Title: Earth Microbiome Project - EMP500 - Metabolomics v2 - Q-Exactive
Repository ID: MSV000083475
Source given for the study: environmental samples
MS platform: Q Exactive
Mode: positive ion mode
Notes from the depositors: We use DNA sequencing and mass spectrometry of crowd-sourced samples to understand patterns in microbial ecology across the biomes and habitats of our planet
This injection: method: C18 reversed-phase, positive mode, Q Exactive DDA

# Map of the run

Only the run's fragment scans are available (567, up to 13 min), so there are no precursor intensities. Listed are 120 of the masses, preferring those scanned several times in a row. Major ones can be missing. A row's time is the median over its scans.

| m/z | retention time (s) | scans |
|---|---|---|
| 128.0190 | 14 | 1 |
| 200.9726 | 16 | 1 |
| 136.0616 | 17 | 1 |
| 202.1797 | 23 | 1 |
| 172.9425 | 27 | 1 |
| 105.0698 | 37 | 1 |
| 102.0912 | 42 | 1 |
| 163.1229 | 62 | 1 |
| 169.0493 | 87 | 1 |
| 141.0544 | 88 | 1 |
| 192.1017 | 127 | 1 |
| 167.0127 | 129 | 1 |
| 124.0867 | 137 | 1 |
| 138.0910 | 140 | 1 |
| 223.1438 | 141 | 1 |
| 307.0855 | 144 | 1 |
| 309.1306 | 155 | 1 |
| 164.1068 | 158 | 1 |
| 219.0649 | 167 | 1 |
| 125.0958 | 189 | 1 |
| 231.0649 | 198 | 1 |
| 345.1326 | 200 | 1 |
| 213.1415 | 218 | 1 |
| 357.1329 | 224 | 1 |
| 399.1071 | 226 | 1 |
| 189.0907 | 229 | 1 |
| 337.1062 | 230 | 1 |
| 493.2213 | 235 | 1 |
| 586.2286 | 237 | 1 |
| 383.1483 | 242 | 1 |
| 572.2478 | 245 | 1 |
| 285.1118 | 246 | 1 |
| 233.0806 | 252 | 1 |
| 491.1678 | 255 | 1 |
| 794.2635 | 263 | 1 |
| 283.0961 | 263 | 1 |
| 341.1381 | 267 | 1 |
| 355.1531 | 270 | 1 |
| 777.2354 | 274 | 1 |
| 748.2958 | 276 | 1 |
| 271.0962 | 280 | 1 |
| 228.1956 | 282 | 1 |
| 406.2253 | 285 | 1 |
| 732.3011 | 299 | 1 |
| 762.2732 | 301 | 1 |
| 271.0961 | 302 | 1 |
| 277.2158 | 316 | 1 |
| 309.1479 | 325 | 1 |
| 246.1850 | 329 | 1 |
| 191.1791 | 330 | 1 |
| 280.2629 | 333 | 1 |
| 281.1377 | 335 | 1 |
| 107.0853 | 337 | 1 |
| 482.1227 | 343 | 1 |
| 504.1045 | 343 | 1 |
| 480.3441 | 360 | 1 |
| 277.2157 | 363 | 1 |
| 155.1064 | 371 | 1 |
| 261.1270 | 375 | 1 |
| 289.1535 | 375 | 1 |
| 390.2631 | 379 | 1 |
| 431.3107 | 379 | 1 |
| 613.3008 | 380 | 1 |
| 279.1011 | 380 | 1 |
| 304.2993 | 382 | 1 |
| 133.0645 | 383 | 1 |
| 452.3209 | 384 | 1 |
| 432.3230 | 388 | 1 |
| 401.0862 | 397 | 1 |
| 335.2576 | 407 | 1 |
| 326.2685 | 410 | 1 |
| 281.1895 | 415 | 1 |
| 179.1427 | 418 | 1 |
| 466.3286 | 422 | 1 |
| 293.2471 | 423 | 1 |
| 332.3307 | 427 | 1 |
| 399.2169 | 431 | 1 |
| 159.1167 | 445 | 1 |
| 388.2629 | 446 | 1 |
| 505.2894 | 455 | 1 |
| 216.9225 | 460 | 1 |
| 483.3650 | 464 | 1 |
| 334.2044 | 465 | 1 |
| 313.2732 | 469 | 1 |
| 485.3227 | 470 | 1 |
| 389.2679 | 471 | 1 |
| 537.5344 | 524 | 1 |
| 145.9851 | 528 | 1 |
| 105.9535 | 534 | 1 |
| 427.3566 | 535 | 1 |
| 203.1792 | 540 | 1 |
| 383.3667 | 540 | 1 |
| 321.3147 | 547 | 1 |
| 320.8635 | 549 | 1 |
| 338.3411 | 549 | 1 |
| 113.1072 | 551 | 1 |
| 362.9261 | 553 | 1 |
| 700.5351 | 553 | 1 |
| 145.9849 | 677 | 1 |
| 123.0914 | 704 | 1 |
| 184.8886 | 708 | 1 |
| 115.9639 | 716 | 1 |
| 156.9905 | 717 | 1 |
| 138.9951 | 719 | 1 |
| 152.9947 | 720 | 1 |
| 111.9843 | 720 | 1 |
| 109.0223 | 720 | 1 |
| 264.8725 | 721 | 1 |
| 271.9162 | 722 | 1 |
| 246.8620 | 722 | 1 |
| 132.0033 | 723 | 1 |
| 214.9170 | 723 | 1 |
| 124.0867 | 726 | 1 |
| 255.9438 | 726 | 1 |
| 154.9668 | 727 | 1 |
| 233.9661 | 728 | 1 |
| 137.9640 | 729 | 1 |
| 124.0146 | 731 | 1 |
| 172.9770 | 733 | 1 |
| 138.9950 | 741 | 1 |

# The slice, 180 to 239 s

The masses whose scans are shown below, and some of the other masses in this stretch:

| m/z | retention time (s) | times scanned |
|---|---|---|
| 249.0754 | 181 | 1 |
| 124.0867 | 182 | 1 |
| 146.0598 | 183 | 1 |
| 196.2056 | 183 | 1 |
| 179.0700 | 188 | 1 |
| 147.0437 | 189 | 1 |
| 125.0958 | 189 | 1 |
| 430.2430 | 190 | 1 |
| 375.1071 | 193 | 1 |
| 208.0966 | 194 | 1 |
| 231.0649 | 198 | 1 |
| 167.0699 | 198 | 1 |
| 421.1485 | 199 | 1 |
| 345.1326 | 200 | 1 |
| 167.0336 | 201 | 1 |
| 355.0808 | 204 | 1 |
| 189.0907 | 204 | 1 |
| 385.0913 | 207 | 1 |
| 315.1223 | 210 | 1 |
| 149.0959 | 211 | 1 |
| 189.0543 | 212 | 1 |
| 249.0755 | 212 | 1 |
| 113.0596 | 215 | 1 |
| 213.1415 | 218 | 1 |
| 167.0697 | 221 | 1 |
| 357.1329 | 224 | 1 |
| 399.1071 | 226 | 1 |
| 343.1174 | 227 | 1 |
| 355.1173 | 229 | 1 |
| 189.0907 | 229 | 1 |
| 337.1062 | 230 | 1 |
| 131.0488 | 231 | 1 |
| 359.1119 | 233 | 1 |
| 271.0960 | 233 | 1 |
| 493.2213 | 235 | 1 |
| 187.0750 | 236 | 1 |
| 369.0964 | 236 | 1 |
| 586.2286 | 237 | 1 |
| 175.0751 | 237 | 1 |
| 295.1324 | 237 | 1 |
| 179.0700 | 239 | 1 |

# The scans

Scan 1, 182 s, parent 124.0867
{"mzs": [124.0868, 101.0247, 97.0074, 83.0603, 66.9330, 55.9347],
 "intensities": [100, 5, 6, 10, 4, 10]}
Tentative composition C6H10N3+.

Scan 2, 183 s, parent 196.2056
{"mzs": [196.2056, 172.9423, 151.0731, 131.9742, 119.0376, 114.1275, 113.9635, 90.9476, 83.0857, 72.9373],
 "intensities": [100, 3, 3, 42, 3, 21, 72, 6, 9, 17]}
Composition C13H26N+; not identified further. Much of the strong signal is not assigned to this ion.

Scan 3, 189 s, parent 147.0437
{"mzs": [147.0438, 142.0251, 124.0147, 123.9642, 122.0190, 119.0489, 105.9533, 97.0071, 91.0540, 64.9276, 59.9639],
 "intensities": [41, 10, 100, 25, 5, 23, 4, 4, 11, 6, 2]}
Composition C9H7O2+; not identified further. May be an in-source fragment. Much of the strong signal is not assigned to this ion.

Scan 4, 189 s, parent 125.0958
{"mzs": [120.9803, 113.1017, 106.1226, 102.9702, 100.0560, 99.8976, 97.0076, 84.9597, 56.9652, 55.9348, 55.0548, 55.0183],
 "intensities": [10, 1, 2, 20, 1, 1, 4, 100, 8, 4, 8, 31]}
Tentative composition C8H13O+. A better scan would help confirm this. Much of the strong signal is not assigned to this ion.

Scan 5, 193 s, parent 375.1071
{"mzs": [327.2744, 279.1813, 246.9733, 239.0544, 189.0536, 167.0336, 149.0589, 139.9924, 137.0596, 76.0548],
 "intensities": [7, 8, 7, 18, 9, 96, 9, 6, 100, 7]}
Tentative composition C19H19O8+. Estimated probability 0.82.
Peaks: 239.0544: C11H11O6+ loss of C8H8O2; 189.0536: C11H9O3+ loss of C8H10O5; 167.0336: C8H7O4+; 149.0589: C9H9O2+; 137.0596: C8H9O2+

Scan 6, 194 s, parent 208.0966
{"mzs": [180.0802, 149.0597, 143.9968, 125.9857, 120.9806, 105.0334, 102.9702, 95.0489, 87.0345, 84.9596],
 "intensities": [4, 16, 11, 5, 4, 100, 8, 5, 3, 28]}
Tentative composition C11H14NO3+. Another ion of the same compound would help confirm this. Estimated probability 0.87.
Peaks: 149.0597: C9H9O2+ loss of C2H5NO; 105.0334: C7H5O+ loss of C4H9NO2; 95.0489: C6H7O+ loss of C5H7NO2

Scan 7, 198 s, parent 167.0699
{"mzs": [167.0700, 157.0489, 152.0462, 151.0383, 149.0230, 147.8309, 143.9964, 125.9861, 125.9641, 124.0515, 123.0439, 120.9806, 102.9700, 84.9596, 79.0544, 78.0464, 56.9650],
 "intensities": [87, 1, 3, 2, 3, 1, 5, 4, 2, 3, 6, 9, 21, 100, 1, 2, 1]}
Composition C9H11O3+; not identified further. A better scan would help confirm this. Much of the strong signal is not assigned to this ion.

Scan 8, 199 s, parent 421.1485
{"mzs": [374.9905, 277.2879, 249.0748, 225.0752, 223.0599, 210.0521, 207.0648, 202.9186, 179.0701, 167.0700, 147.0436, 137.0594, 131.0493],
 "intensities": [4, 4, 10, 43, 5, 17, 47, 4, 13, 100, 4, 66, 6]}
Composition C21H25O9+; not identified further. Estimated probability 0.99.
Peaks: 249.0748: C13H13O5+ loss of C8H12O4; 225.0752: C11H13O5+ loss of C10H12O4; 223.0599: C11H11O5+ loss of C10H14O4; 210.0521: C10H10O5+•; 207.0648: C11H11O4+; 179.0701: C10H11O3+; 167.0700: C9H11O3+; 147.0436: C9H7O2+; 137.0594: C8H9O2+; 131.0493: C9H7O+

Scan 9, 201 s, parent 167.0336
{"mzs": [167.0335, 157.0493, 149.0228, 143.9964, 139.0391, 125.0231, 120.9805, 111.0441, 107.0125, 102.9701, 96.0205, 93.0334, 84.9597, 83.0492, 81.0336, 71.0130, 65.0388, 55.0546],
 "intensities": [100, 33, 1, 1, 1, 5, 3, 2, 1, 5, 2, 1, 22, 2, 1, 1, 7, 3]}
Composition C8H7O4+; not identified further.

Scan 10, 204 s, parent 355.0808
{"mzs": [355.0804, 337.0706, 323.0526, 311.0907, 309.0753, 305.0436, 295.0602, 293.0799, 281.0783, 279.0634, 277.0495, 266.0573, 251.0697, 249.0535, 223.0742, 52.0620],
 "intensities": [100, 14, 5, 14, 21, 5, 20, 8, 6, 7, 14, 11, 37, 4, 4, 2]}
Composition C19H15O7+; not identified further. Estimated probability 0.99. Class: Arylnaphthalene lignans.
Peaks: 355.0804: C19H15O7+ precursor; 337.0706: C19H13O6+ loss of H2O; 311.0907: C18H15O5+ loss of CO2; 309.0753: C18H13O5+ loss of CH2O2; 295.0602: C17H11O5+ loss of C2H4O2; 293.0799: C18H13O4+ loss of CH2O3; 277.0495: C17H9O4+ loss of C2H6O3; 266.0573: C16H10O4+•; 251.0697: C16H11O3+ loss of C3H4O4; 249.0535: C16H9O3+ loss of C3H6O4; 223.0742: C15H11O2+ loss of C4H4O5

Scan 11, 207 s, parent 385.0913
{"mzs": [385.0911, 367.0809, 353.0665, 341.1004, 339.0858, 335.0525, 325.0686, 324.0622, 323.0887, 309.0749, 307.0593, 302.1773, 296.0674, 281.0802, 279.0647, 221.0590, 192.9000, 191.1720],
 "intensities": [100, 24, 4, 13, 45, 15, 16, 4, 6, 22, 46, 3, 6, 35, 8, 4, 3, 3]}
Likely formula C20H16O8 ([M+H]+, ion C20H17O8+). Estimated probability 0.93.
Peaks: 385.0911: C20H17O8+ precursor; 367.0809: C20H15O7+ loss of H2O; 339.0858: C19H15O6+ loss of CH2O2; 309.0749: C18H13O5+ loss of C2H4O3; 307.0593: C18H11O5+ loss of C2H6O3; 296.0674: C17H12O5+•; 281.0802: C17H13O4+ loss of C3H4O4; 279.0647: C17H11O4+ loss of C3H6O4; 221.0590: C15H9O2+ loss of C5H8O6

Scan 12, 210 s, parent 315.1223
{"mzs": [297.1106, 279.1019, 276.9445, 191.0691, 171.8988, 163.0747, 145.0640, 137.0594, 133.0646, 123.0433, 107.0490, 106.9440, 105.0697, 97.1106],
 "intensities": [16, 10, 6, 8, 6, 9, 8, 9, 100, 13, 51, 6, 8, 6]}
Likely formula C18H18O5 ([M+H]+, ion C18H19O5+). Estimated probability 0.94. Class: Furanoid lignans.
Structure candidates for C18H18O5 [M+H]+, most likely first: 26% 5-Hydroxyenterolactone, O=C1OCC(Cc2cccc(O)c2)C1Cc1cc(O)cc(O)c1; 10% 4'-Hydroxyenterolactone, O=C1OCC(Cc2ccc(O)c(O)c2)C1Cc1cccc(O)c1; 8% 4-Hydroxyenterolactone, O=C1OCC(Cc2cccc(O)c2)C1Cc1ccc(O)c(O)c1; 4% 6'-Hydroxyenterolactone, O=C1OCC(Cc2cc(O)ccc2O)C1Cc1cccc(O)c1; 4% 6-Hydroxyenterolactone, O=C1OCC(Cc2cccc(O)c2)C1Cc1cc(O)ccc1O; 48% something else
Peaks: 279.1019: C18H15O3+ loss of 2 H2O; 191.0691: C11H11O3+ loss of C7H8O2; 163.0747: C10H11O2+ loss of C8H8O3; 145.0640: C10H9O+ loss of C8H10O4; 137.0594: C8H9O2+ loss of C10H10O3; 133.0646: C9H9O+ loss of C9H10O4; 123.0433: C7H7O2+ loss of C11H12O3; 107.0490: C7H7O+; 105.0697: C8H9+

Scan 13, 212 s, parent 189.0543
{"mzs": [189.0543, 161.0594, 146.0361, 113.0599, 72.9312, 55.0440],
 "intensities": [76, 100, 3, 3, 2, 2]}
Composition C11H9O3+; not identified further. Estimated probability 0.99.
Peaks: 189.0543: C11H9O3+ precursor; 161.0594: C10H9O2+ loss of CO

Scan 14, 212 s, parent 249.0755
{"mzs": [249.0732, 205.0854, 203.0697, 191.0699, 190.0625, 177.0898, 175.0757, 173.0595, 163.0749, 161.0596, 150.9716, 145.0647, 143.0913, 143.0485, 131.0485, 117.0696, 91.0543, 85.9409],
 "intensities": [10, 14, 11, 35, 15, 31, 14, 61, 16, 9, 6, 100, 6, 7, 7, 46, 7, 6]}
Composition C13H13O5+; not identified further. Estimated probability 0.99.
Peaks: 249.0732: C13H13O5+ precursor; 205.0854: C12H13O3+ loss of CO2; 203.0697: C12H11O3+ loss of CH2O2; 191.0699: C11H11O3+ loss of C2H2O2; 190.0625: C11H10O3+•; 177.0898: C11H13O2+ loss of C2O3; 175.0757: C11H11O2+ loss of C2H2O3; 173.0595: C11H9O2+ loss of C2H4O3; 163.0749: C10H11O2+ loss of C3H2O3; 161.0596: C10H9O2+ loss of C3H4O3; 145.0647: C10H9O+ loss of C3H4O4; 143.0485: C10H7O+ loss of C3H6O4; 131.0485: C9H7O+ loss of C4H6O4; 117.0696: C9H9+ loss of C4H4O5; 91.0543: C7H7+ loss of C6H6O5

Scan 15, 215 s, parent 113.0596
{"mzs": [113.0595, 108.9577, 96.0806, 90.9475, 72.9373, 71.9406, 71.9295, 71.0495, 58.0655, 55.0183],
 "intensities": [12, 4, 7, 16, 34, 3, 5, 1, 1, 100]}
Composition C6H9O2+; not identified further. A better scan would help confirm this. Estimated probability 0.97.
Structure candidates for C6H10O3 [M+H-H2O]+, most likely first: 8% 2-hydroxypropyl prop-2-enoate, C=CC(=O)OCC(C)O; 3% 3-hydroxypropyl prop-2-enoate, C=CC(=O)OCCCO; 89% something else
Peaks: 113.0595: C6H9O2+ precursor; 55.0183: C3H3O+ loss of C3H6O

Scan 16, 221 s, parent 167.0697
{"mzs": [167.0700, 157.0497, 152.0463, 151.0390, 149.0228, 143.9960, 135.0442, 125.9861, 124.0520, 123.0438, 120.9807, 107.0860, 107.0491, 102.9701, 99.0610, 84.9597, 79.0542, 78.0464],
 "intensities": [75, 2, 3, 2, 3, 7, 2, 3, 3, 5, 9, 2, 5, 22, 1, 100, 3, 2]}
Tentative composition C9H11O3+. A better scan would help confirm this. Much of the strong signal is not assigned to this ion.

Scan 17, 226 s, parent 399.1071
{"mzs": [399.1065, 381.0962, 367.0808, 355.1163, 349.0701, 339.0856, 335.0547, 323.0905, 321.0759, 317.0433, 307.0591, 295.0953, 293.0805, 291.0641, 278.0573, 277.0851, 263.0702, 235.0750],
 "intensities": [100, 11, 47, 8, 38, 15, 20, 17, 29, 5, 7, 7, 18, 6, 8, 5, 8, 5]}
Composition C21H19O8+; not identified further. Estimated probability 1.00.
Peaks: 399.1065: C21H19O8+ precursor; 381.0962: C21H17O7+ loss of H2O; 367.0808: C20H15O7+ loss of CH4O; 355.1163: C20H19O6+ loss of CO2; 349.0701: C20H13O6+; 339.0856: C19H15O6+ loss of C2H4O2; 335.0547: C19H11O6+; 323.0905: C19H15O5+ loss of C2H4O3; 321.0759: C19H13O5+ loss of C2H6O3; 307.0591: C18H11O5+ loss of C3H8O3; 295.0953: C18H15O4+ loss of C3H4O4; 293.0805: C18H13O4+ loss of C3H6O4; 291.0641: C18H11O4+ loss of C3H8O4; 278.0573: C17H10O4+•; 277.0851: C18H13O3+ loss of C3H6O5; 263.0702: C17H11O3+ loss of C4H8O5; 235.0750: C16H11O2+ loss of C5H8O6

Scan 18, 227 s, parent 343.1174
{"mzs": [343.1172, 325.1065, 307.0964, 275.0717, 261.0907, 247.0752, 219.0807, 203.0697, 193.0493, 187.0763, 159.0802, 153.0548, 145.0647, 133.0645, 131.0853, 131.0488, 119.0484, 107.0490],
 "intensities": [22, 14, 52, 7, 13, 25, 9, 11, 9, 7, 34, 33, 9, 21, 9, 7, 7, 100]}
Likely formula C19H18O6 ([M+H]+, ion C19H19O6+). Estimated probability 0.70.
Peaks: 343.1172: C19H19O6+ precursor; 325.1065: C19H17O5+ loss of H2O; 307.0964: C19H15O4+ loss of 2 H2O; 261.0907: C18H13O2+; 247.0752: C17H11O2+; 219.0807: C16H11O+ loss of C3H8O5; 203.0697: C12H11O3+ loss of C7H8O3; 193.0493: C10H9O4+ loss of C9H10O2; 159.0802: C11H11O+ loss of C8H8O5; 153.0548: C8H9O3+ loss of C11H10O3; 145.0647: C10H9O+ loss of C9H10O5; 133.0645: C9H9O+; 131.0853: C10H11+; 131.0488: C9H7O+; 119.0484: C8H7O+; 107.0490: C7H7O+

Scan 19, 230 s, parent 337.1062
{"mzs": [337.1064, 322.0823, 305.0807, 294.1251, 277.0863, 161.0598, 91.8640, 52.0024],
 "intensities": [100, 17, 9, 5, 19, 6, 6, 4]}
Tentative composition C20H17O5+. Estimated probability 0.83.
Structure candidates, most likely first: 11% COC(=O)C=Cc1cc(OC)c2oc(-c3ccccc3)cc(=O)c2c1 as [M+H]+; 3% COc1cc(C=Cc2[o+]c(C)cc3cc4c(cc23)OCO4)ccc1O as [M]+; 86% something else
Peaks: 337.1064: C20H17O5+ precursor; 322.0823: C19H14O5+•; 305.0807: C19H13O4+ loss of CH4O; 277.0863: C18H13O3+ loss of C2H4O2; 161.0598: C10H9O2+ loss of C10H8O3

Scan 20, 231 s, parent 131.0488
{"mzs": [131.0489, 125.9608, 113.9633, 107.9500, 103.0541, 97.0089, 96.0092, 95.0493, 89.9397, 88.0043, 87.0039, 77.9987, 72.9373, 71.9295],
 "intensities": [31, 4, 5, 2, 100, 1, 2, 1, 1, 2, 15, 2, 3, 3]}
Composition C9H7O+; not identified further. Estimated probability 0.99.
Peaks: 131.0489: C9H7O+ precursor; 103.0541: C8H7+ loss of CO

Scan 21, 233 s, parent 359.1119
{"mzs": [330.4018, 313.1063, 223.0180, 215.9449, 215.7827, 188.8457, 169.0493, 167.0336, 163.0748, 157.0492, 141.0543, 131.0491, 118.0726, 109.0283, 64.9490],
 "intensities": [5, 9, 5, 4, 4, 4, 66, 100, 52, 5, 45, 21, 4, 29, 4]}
Composition C19H19O7+; not identified further. Estimated probability 0.99.
Peaks: 313.1063: C18H17O5+ loss of CH2O2; 169.0493: C8H9O4+ loss of C11H10O3; 167.0336: C8H7O4+ loss of C11H12O3; 163.0748: C10H11O2+ loss of C9H8O5; 157.0492: C7H9O4+; 141.0543: C7H9O3+; 131.0491: C9H7O+; 109.0283: C6H5O2+

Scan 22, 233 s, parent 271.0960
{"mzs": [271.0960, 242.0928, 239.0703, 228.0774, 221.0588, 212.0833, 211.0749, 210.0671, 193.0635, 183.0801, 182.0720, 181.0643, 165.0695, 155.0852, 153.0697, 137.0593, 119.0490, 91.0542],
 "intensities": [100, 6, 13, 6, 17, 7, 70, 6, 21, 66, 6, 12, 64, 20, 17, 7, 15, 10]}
Tentatively COc1cc(C=Cc2ccc(O)c(C=O)c2)ccc1O or a related isomer (C16H14O4, [M+H]+). Estimated probability 0.50. Class: Stilbenes.
Structure candidates for C16H14O4 [M+H]+, most likely first: 12% COc1cc(C=Cc2ccc(O)c(C=O)c2)ccc1O; 5% COc1cc(C=Cc2ccc(O)cc2)cc(C=O)c1O (in silico); 83% something else
Peaks: 271.0960: C16H15O4+ precursor; 239.0703: C15H11O3+ loss of CH4O; 221.0588: C15H9O2+; 212.0833: C14H12O2+•; 211.0749: C14H11O2+ loss of C2H4O2; 183.0801: C13H11O+ loss of C3H4O3; 181.0643: C13H9O+ loss of C3H6O3; 165.0695: C13H9+ loss of C3H6O4; 155.0852: C12H11+ loss of C4H4O4; 153.0697: C12H9+ loss of C4H6O4; 137.0593: C8H9O2+ loss of C8H6O2; 119.0490: C8H7O+ loss of C8H8O3; 91.0542: C7H7+ loss of C9H8O4

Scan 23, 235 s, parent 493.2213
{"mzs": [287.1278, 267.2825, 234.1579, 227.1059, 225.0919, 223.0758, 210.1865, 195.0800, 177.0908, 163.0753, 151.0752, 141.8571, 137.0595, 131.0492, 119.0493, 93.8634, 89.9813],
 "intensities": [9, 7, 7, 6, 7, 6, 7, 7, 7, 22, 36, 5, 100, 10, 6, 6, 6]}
Tentative composition C29H33O7+. A better scan would help confirm this. Estimated probability 0.80.
Peaks: 287.1278: C17H19O4+; 227.1059: C15H15O2+; 223.0758: C15H11O2+; 195.0800: C14H11O+; 177.0908: C11H13O2+; 163.0753: C10H11O2+; 151.0752: C9H11O2+; 137.0595: C8H9O2+; 131.0492: C9H7O+; 119.0493: C8H7O+

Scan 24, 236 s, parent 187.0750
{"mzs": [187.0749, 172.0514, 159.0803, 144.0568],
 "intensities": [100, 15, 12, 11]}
Likely formula C12H10O2 ([M+H]+, ion C12H11O2+). Estimated probability 0.85.
Peaks: 187.0749: C12H11O2+ precursor; 172.0514: C11H8O2+•; 159.0803: C11H11O+ loss of CO; 144.0568: C10H8O+•

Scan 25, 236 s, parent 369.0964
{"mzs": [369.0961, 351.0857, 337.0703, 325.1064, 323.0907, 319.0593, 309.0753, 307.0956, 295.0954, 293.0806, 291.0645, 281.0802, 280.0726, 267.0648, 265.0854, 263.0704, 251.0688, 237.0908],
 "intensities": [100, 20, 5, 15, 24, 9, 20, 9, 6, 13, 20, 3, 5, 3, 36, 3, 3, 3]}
Likely formula C20H16O7 ([M+H]+, ion C20H17O7+). Estimated probability 0.97.
Peaks: 369.0961: C20H17O7+ precursor; 351.0857: C20H15O6+ loss of H2O; 337.0703: C19H13O6+ loss of CH4O; 325.1064: C19H17O5+ loss of CO2; 323.0907: C19H15O5+ loss of CH2O2; 319.0593: C19H11O5+; 309.0753: C18H13O5+ loss of C2H4O2; 307.0956: C19H15O4+ loss of CH2O3; 295.0954: C18H15O4+ loss of C2H2O3; 293.0806: C18H13O4+ loss of C2H4O3; 291.0645: C18H11O4+ loss of C2H6O3; 281.0802: C17H13O4+ loss of C3H4O3; 280.0726: C17H12O4+•; 267.0648: C16H11O4+ loss of C4H6O3; 265.0854: C17H13O3+ loss of C3H4O4; 263.0704: C17H11O3+ loss of C3H6O4; 237.0908: C16H13O2+ loss of C4H4O5

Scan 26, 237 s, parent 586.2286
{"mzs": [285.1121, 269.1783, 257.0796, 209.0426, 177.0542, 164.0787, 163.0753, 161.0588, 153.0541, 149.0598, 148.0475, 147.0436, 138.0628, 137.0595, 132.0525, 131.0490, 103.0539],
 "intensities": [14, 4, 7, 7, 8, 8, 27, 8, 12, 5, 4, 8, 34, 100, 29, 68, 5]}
Fragments with one fitting formula: 153.0541 C8H9O3+, 137.0595 C8H9O2+, 103.0539 C8H7+.

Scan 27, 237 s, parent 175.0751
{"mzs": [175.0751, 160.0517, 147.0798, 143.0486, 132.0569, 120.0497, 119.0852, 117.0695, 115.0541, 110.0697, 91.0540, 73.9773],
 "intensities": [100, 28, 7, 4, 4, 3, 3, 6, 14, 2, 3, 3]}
Composition C11H11O2+; not identified further. Estimated probability 1.00.
Structure candidates, most likely first: 27% Dehydrozingerone, COc1cc(C=CC(C)=O)ccc1O as [M+H-H2O]+; 6% 8-Methoxynaphthalene-1-ol, COc1cccc2cccc(O)c12 as [M+H]+; 67% something else
Peaks: 175.0751: C11H11O2+ precursor; 160.0517: C10H8O2+•; 147.0798: C10H11O+ loss of CO; 143.0486: C10H7O+ loss of CH4O; 132.0569: C9H8O+•; 119.0852: C9H11+ loss of C2O2; 117.0695: C9H9+ loss of C2H2O2; 115.0541: C9H7+ loss of C2H4O2; 91.0540: C7H7+ loss of C4H4O2

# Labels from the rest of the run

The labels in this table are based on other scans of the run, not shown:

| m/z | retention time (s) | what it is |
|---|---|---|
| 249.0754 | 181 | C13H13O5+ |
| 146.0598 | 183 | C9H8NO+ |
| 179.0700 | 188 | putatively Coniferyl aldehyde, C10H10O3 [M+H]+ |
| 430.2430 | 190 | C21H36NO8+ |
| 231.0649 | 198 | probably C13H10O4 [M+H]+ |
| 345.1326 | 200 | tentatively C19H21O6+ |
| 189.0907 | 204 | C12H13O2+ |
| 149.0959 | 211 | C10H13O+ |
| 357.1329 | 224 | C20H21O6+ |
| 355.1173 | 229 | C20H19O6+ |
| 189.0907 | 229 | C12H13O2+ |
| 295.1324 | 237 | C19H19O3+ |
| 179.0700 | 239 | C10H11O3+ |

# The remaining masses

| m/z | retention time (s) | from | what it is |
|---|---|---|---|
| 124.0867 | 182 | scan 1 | tentatively C6H10N3+ |
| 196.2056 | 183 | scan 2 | probably C13H26N+ (the spectrum may be mixed) |
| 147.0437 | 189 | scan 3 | probably C9H7O2+ (the spectrum may be mixed) |
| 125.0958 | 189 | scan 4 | tentatively C8H13O+ (the spectrum may be mixed) |
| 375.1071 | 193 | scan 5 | tentatively C19H19O8+ |
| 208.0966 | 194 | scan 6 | tentatively C11H14NO3+ |
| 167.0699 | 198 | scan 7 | probably C9H11O3+ (the spectrum may be mixed) |
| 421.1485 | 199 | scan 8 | C21H25O9+ |
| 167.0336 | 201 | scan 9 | probably C8H7O4+ |
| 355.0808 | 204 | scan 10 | C19H15O7+ |
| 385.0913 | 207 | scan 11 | probably C20H16O8 [M+H]+ |
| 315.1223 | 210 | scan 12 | probably C18H18O5 [M+H]+ |
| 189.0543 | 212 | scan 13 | C11H9O3+ |
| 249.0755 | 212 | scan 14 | C13H13O5+ |
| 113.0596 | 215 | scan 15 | probably C6H9O2+ |
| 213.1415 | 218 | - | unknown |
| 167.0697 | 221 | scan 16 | tentatively C9H11O3+ (the spectrum may be mixed) |
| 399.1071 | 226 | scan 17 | C21H19O8+ |
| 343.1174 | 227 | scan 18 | probably C19H18O6 [M+H]+ |
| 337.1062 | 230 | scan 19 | tentatively C20H17O5+ |
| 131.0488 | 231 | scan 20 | C9H7O+ |
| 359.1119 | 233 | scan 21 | C19H19O7+ |
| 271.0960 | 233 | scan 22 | tentatively COc1cc(C=Cc2ccc(O)c(C=O)c2)ccc1O or an isomer, C16H14O4 [M+H]+ |
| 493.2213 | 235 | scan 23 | tentatively C29H33O7+ |
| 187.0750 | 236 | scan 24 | probably C12H10O2 [M+H]+ |
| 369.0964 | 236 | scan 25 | probably C20H16O7 [M+H]+ |
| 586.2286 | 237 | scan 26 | unknown |
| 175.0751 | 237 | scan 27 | C11H11O2+ |